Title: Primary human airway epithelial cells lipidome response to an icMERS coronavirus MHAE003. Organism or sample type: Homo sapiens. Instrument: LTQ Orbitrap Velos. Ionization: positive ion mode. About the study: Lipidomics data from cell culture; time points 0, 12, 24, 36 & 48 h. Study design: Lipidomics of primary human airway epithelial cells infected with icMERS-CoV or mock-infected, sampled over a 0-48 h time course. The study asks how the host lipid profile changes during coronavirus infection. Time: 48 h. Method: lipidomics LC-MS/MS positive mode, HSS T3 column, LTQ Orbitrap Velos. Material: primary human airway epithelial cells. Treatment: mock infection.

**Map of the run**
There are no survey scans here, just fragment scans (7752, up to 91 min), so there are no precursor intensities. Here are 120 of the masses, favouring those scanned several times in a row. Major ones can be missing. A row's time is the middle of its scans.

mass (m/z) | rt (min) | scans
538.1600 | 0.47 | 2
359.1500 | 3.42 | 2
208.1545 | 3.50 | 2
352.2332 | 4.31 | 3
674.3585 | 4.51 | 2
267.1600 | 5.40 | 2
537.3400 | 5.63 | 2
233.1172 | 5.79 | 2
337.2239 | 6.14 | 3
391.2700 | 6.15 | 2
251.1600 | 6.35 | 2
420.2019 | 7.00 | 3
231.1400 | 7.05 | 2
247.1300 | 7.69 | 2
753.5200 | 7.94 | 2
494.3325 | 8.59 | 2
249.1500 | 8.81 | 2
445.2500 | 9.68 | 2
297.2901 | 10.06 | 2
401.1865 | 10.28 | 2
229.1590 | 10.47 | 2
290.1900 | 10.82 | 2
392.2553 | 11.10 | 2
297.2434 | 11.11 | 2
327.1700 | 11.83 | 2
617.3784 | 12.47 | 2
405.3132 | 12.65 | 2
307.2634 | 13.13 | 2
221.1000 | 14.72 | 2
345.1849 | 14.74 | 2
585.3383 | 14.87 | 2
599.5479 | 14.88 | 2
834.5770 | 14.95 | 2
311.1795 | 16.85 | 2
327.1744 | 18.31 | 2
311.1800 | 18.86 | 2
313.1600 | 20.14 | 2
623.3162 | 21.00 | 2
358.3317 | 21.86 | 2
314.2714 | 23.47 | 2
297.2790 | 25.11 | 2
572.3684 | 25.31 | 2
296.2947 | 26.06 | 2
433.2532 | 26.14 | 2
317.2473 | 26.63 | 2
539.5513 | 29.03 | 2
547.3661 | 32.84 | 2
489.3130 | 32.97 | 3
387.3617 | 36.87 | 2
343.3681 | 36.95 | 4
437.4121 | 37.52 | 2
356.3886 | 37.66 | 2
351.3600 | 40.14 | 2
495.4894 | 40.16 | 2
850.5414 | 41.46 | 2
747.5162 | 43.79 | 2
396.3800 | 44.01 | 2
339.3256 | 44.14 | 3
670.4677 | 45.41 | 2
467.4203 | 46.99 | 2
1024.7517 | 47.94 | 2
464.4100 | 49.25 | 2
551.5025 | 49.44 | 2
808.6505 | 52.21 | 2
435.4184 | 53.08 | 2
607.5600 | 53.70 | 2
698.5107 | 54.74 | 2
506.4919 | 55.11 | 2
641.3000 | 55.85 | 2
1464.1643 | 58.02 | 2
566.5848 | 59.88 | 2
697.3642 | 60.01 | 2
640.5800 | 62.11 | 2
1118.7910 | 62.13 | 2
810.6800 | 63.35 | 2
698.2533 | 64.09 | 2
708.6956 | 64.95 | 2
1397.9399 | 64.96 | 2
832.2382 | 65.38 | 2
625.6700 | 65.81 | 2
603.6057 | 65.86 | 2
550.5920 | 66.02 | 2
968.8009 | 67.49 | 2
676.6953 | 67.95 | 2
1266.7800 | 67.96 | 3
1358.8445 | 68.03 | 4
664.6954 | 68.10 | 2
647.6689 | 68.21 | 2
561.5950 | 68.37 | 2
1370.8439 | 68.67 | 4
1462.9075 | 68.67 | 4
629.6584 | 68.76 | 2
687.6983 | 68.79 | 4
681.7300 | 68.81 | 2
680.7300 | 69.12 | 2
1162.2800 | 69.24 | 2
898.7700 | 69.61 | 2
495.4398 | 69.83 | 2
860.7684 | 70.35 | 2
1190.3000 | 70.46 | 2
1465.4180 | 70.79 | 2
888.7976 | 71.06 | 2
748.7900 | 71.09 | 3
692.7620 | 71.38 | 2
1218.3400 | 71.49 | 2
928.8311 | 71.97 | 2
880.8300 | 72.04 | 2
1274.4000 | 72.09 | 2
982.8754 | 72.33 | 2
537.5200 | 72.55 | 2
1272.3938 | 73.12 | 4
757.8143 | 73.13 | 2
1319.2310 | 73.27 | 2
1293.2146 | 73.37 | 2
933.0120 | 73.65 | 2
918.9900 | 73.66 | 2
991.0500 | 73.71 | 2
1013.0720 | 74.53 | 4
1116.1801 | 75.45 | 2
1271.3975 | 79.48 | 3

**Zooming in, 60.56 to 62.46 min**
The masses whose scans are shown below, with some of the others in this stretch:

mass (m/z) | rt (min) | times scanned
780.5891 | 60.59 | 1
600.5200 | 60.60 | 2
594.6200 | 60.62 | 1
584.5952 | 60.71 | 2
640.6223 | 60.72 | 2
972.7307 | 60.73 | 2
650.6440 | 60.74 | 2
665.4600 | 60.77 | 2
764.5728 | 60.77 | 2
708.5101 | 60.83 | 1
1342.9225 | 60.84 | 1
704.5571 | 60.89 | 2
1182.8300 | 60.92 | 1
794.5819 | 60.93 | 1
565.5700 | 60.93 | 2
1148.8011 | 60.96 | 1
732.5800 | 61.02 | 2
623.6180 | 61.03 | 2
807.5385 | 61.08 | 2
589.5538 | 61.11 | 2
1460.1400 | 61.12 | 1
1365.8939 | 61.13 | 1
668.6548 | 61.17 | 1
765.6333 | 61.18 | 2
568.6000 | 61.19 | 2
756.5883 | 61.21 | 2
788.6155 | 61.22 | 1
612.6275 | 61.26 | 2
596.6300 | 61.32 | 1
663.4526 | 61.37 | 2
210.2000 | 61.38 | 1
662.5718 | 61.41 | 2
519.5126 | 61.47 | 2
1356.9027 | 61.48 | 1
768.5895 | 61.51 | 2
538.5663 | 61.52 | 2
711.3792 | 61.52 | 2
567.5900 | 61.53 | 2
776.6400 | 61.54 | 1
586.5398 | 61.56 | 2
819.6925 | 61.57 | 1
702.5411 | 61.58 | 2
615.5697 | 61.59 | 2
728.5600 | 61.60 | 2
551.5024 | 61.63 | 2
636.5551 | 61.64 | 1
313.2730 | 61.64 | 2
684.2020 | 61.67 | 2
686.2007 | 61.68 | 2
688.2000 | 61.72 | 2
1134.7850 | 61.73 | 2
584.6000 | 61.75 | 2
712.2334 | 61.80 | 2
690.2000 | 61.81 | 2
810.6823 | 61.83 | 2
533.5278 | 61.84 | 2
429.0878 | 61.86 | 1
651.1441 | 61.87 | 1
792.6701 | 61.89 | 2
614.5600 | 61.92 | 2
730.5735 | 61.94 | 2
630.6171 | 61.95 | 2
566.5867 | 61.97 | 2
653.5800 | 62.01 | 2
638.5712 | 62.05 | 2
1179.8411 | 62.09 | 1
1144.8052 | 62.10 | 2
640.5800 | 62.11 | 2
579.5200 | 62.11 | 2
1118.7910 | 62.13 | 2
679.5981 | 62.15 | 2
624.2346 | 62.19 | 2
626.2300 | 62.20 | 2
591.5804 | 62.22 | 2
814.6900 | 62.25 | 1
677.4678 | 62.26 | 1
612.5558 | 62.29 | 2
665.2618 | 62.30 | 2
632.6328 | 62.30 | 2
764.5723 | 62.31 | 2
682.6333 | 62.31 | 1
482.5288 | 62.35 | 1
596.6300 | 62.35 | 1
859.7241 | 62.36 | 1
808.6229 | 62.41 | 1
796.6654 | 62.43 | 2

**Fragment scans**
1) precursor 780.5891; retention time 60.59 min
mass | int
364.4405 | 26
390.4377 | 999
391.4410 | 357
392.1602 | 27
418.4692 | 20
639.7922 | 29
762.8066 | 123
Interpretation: Tentative composition C45H83NO7P+. Much of the strong signal is not assigned to this ion.

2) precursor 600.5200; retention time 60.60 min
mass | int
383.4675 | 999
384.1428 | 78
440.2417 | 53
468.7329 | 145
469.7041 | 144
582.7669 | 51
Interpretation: Composition C35H70NO6+; not identified further. A better scan would help confirm this.

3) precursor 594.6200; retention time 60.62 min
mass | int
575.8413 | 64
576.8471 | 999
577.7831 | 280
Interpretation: Likely inorganic or metal-containing ion. A better scan would help confirm this. (p = 0.78)

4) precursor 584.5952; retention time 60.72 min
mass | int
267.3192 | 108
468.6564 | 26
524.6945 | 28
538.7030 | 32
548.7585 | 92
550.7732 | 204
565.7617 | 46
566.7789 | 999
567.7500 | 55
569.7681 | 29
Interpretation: Tentative composition C37H78NO3+. A better scan would help confirm this. Much of the strong signal is not assigned to this ion.

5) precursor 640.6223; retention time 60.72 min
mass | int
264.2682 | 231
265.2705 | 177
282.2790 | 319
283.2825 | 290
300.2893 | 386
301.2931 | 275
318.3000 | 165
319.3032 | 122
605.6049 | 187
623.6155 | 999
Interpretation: Composition C40H82NO4+; not identified further.

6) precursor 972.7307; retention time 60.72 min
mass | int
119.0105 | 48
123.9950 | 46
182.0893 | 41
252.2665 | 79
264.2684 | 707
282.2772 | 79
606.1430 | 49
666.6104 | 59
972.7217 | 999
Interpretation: Lipid Hex2Cer 42:2;O2 (C54H101NO13, [M+H]+); chains and positions are not fixed. A better scan would help confirm this. (p = 0.93).
Annotated peaks: 264.2684 = C18H34N+

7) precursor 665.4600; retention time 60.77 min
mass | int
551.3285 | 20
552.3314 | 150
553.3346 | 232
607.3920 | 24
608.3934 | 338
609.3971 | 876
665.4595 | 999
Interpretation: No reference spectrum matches. Ranked ion formulas (unconfirmed): C38H65O9+, score 0.21. Mass differences fit C4H8 to 609.3971.

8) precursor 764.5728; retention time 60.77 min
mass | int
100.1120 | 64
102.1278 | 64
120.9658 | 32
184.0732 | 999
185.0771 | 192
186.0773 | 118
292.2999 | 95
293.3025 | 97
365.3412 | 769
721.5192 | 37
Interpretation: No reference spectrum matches. Formula: undetermined. By mass alone: 102.1278 C6H16N+, 100.1120 C6H14N+.

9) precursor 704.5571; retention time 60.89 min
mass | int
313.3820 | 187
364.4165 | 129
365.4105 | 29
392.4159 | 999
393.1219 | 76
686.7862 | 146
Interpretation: Composition C39H79NO7P+; not identified further. A better scan would help confirm this.

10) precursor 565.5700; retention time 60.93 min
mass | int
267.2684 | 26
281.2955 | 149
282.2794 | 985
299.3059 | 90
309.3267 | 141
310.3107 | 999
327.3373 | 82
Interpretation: Likely N-[2-(hexadecanoylamino)ethyl]octadecanamide, CCCCCCCCCCCCCCCCCC(=O)NCCNC(=O)CCCCCCCCCCCCCCC or a close isomer (C36H72N2O2, [M+H]+). (p = 0.73). Class: Fatty Acyls.
Annotated peaks: 327.3373 = C20H43N2O+; 310.3107 = C20H40NO+; 309.3267 = C20H41N2+; 299.3059 = C18H39N2O+; 282.2794 = C18H36NO+; 281.2955 = C18H37N2+

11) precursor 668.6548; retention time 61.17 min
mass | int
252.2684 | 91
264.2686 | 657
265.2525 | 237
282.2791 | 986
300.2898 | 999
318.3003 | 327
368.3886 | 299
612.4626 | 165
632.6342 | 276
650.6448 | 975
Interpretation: Ion C42H86NO4+, likely [M+H]+ of C42H85NO4; structure open. (p = 0.97). Class: Sphingolipids.
Annotated peaks: 650.6448 = C42H84NO3+ (H2O lost); 632.6342 = C42H82NO2+ (2 H2O lost); 368.3886 = C24H50NO+; 318.3003 = C18H40NO3+; 300.2898 = C18H38NO2+; 282.2791 = C18H36NO+; 265.2525 = C18H33O+; 264.2686 = C18H34N+; 252.2684 = C17H34N+

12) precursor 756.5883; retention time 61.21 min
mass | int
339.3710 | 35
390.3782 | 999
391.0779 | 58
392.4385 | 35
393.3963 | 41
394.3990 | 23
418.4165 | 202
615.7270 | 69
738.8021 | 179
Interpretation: Composition C43H83NO7P+; not identified further. A better scan would help confirm this. Much of the strong signal is not assigned to this ion.

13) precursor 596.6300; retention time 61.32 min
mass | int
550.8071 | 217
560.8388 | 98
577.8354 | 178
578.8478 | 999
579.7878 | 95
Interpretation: Likely inorganic or metal-containing ion. (p = 0.80)

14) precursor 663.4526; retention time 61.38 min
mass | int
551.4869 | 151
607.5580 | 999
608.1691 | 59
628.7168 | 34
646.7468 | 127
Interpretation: Composition C42H64O4P+; not identified further. A better scan would help confirm this. Much of the strong signal is not assigned to this ion.

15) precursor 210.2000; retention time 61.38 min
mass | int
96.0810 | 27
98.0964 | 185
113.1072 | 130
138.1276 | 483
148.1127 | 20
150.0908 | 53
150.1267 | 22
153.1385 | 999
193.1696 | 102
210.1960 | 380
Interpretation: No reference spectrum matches. Formula: undetermined.

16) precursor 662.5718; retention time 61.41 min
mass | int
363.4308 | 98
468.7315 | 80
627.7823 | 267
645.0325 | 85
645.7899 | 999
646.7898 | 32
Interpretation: Composition C41H76NO5+; not identified further. A better scan would help confirm this. Much of the strong signal is not assigned to this ion.

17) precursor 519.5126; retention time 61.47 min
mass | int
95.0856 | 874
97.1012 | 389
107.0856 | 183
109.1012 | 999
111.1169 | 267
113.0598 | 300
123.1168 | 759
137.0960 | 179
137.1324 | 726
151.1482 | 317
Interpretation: Tentative composition C35H67O2+. (p = 0.81).
Annotated peaks: 151.1482 = C11H19+; 137.1324 = C10H17+; 137.0960 = C9H13O+; 123.1168 = C9H15+; 113.0598 = C6H9O2+; 111.1169 = C8H15+; 109.1012 = C8H13+; 107.0856 = C8H11+; 97.1012 = C7H13+; 95.0856 = C7H11+

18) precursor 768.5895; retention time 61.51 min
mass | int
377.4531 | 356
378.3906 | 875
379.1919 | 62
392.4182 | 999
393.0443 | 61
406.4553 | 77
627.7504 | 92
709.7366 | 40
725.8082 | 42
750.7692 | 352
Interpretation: Tentative composition C44H83NO7P+. Much of the strong signal is not assigned to this ion.

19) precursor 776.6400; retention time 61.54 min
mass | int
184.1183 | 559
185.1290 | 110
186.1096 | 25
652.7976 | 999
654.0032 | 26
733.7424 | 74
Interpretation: Tentative composition C47H86NO7+. Much of the strong signal is not assigned to this ion.

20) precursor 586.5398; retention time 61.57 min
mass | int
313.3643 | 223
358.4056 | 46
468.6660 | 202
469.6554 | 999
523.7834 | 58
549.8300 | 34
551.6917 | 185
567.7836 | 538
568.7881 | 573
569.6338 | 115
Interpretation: Tentative composition C35H72NO5+. Much of the strong signal is not assigned to this ion.

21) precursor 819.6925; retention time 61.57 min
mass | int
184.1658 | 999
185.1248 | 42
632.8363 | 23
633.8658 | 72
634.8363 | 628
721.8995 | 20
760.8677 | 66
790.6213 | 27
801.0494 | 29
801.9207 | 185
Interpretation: Tentative composition C46H96N2O7P+. A better scan would help confirm this. Much of the strong signal is not assigned to this ion.

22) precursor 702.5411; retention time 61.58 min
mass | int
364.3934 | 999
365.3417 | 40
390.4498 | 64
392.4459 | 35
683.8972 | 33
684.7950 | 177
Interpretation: Ion C39H77NO7P+, likely [M+H]+ of C39H76NO7P; structure open. (p = 0.92). Class: Glycerophospholipids. A better scan would help confirm this.
Annotated peaks: 365.3417 = C24H45O2+; 364.3934 = C25H50N+

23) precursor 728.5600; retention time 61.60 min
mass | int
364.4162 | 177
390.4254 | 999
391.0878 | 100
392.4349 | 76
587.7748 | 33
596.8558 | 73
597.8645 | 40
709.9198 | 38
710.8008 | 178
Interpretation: Composition C41H79NO7P+; not identified further. A better scan would help confirm this.

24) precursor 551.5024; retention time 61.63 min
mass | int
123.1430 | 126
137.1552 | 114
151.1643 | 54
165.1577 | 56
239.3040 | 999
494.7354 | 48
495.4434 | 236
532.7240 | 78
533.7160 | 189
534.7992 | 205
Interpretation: Tentative composition C35H67O4+.

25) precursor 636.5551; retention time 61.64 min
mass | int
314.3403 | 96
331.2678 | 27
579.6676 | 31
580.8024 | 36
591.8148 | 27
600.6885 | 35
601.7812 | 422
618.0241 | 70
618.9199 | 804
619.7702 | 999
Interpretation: Tentative composition C39H74NO5+. A better scan would help confirm this.

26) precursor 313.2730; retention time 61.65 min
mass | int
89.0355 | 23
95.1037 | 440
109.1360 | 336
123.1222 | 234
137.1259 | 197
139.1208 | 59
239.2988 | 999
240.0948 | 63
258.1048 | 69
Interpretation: Composition C19H37O3+; not identified further. A better scan would help confirm this. Much of the strong signal is not assigned to this ion.

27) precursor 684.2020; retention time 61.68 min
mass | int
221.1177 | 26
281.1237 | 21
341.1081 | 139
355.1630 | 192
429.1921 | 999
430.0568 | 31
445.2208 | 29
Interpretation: Likely siloxane background ion. A better scan would help confirm this. (p = 0.93)

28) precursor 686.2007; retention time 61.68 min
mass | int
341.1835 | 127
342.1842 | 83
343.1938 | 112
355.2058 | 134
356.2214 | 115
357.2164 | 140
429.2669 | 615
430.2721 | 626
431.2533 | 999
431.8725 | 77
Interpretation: Likely siloxane background ion. A better scan would help confirm this. (p = 0.93)

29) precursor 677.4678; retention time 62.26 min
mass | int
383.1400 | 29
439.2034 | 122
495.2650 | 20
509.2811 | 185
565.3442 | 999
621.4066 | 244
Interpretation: Tentative composition C43H66O4P+. (p = 0.52).
Annotated peaks: 621.4066 = C39H58O4P+ (C4H8 lost); 565.3442 = C35H50O4P+; 509.2811 = C31H42O4P+; 439.2034 = C26H32O4P+

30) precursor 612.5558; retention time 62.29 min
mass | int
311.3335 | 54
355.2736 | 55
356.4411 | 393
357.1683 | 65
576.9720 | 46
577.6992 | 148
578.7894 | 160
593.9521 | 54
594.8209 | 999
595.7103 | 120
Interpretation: Tentative composition C37H74NO5+. Much of the strong signal is not assigned to this ion.

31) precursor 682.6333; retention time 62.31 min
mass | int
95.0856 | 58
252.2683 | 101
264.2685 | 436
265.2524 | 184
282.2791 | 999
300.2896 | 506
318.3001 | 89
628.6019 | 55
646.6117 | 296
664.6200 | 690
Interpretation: A weak lead: Cer 42:1;O4, C42H83NO5, [M+H]+. (p = 0.55).
Annotated peaks: 664.6200 = C42H82NO4+ (H2O lost); 646.6117 = C42H80NO3+ (2 H2O lost); 628.6019 = C42H78NO2+ (3 H2O lost); 318.3001 = C18H40NO3+; 300.2896 = C18H38NO2+; 282.2791 = C18H36NO+; 265.2524 = C18H33O+; 264.2685 = C18H34N+; 252.2683 = C17H34N+; 95.0856 = C7H11+

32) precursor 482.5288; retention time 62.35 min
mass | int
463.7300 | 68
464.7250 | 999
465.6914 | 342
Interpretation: Composition C32H68NO+; not identified further. A better scan would help confirm this.

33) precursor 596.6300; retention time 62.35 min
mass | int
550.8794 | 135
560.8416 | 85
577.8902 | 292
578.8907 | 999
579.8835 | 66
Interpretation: Tentative composition C39H82NO2+. A better scan would help confirm this.

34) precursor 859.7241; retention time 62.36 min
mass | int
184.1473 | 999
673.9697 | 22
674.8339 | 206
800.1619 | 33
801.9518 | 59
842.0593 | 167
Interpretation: Tentative composition C49H100N2O7P+. A better scan would help confirm this.

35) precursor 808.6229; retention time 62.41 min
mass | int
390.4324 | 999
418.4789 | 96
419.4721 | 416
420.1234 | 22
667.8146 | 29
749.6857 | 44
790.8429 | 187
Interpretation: Tentative composition C47H87NO7P+. A better scan would help confirm this. Much of the strong signal is not assigned to this ion.

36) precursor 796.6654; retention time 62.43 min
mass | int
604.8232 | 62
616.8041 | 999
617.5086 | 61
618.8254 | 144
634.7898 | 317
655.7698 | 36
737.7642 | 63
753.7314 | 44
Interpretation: Composition C47H90NO8+; not identified further. A better scan would help confirm this. Much of the strong signal is not assigned to this ion.

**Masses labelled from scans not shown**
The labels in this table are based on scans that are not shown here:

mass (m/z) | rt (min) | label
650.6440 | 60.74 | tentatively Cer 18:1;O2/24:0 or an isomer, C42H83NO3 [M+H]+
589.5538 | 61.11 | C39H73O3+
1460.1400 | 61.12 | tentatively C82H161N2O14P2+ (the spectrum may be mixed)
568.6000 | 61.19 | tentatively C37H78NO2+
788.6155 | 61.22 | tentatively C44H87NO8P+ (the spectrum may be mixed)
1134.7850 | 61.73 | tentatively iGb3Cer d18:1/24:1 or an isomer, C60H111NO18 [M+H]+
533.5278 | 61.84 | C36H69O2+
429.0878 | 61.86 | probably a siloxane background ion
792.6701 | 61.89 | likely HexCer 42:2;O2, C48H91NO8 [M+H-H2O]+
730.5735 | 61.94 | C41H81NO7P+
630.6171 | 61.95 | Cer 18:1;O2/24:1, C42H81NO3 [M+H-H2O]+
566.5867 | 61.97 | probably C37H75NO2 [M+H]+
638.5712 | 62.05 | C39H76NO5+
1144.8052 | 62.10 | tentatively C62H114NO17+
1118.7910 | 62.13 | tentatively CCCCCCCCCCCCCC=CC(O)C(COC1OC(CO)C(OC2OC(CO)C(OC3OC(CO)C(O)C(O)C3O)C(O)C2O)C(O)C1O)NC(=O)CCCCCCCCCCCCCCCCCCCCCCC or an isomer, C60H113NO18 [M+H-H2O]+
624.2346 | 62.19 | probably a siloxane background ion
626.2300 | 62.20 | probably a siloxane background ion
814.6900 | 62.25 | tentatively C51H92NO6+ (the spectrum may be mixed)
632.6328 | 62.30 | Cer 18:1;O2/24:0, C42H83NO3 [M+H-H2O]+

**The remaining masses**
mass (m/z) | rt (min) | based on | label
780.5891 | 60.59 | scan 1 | tentatively C45H83NO7P+ (the spectrum may be mixed)
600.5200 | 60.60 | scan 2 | probably C35H70NO6+
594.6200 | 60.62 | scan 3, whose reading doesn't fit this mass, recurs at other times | unlabelled (perhaps background, or a peak's tail)
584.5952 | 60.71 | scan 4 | tentatively C37H78NO3+ (the spectrum may be mixed)
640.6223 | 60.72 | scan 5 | probably C40H82NO4+
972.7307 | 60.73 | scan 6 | likely Hex2Cer 42:2;O2, C54H101NO13 [M+H]+
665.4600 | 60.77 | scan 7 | unlabelled
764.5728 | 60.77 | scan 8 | unlabelled
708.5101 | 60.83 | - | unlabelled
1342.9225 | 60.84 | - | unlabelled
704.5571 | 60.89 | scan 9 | probably C39H79NO7P+
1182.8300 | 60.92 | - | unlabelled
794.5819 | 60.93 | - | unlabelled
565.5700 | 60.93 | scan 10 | likely N-[2-(hexadecanoylamino)ethyl]octadecanamide or an isomer, C36H72N2O2 [M+H]+, usually a lab contaminant
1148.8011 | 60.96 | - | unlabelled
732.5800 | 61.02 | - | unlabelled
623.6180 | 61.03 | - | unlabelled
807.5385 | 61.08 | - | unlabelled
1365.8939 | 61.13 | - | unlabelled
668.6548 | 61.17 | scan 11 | probably C42H85NO4 [M+H]+
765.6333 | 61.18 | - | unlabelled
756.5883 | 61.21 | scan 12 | probably C43H83NO7P+ (the spectrum may be mixed)
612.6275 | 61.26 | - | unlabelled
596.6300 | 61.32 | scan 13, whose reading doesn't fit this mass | unlabelled
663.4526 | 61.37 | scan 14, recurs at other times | probably C42H64O4P+ (the spectrum may be mixed) (perhaps background, or a peak's tail)
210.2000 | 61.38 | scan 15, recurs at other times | unlabelled (perhaps background, or a peak's tail)
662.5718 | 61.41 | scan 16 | probably C41H76NO5+ (the spectrum may be mixed)
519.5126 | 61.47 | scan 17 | tentatively C35H67O2+
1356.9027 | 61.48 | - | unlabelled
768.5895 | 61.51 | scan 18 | tentatively C44H83NO7P+ (the spectrum may be mixed)
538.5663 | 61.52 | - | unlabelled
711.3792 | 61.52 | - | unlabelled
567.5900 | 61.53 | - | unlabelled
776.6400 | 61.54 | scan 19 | tentatively C47H86NO7+ (the spectrum may be mixed)
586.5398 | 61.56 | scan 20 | tentatively C35H72NO5+ (the spectrum may be mixed)
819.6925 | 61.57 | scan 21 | tentatively C46H96N2O7P+ (the spectrum may be mixed)
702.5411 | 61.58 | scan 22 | probably C39H76NO7P [M+H]+
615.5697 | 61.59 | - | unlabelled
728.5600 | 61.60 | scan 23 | probably C41H79NO7P+
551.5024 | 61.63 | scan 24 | tentatively C35H67O4+
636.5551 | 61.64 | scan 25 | tentatively C39H74NO5+
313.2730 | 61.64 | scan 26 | probably C19H37O3+ (the spectrum may be mixed)
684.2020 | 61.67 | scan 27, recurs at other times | probably a siloxane background ion (perhaps background, or a peak's tail)
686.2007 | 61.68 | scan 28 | probably a siloxane background ion
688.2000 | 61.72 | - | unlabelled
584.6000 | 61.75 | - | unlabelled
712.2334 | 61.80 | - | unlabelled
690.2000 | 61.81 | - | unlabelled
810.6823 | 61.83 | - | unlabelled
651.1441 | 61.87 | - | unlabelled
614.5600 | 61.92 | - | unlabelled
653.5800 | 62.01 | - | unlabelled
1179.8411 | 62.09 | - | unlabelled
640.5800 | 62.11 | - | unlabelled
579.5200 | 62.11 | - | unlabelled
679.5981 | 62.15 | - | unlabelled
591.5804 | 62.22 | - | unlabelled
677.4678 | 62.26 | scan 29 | tentatively C43H66O4P+
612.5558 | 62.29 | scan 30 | tentatively C37H74NO5+ (the spectrum may be mixed)
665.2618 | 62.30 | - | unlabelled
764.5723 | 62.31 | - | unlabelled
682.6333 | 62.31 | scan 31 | tentatively Cer 42:1;O4, C42H83NO5 [M+H]+
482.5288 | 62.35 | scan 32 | probably C32H68NO+
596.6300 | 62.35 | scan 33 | tentatively C39H82NO2+
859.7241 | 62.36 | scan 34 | tentatively C49H100N2O7P+
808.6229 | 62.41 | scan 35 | tentatively C47H87NO7P+ (the spectrum may be mixed)
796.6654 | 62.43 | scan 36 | probably C47H90NO8+ (the spectrum may be mixed)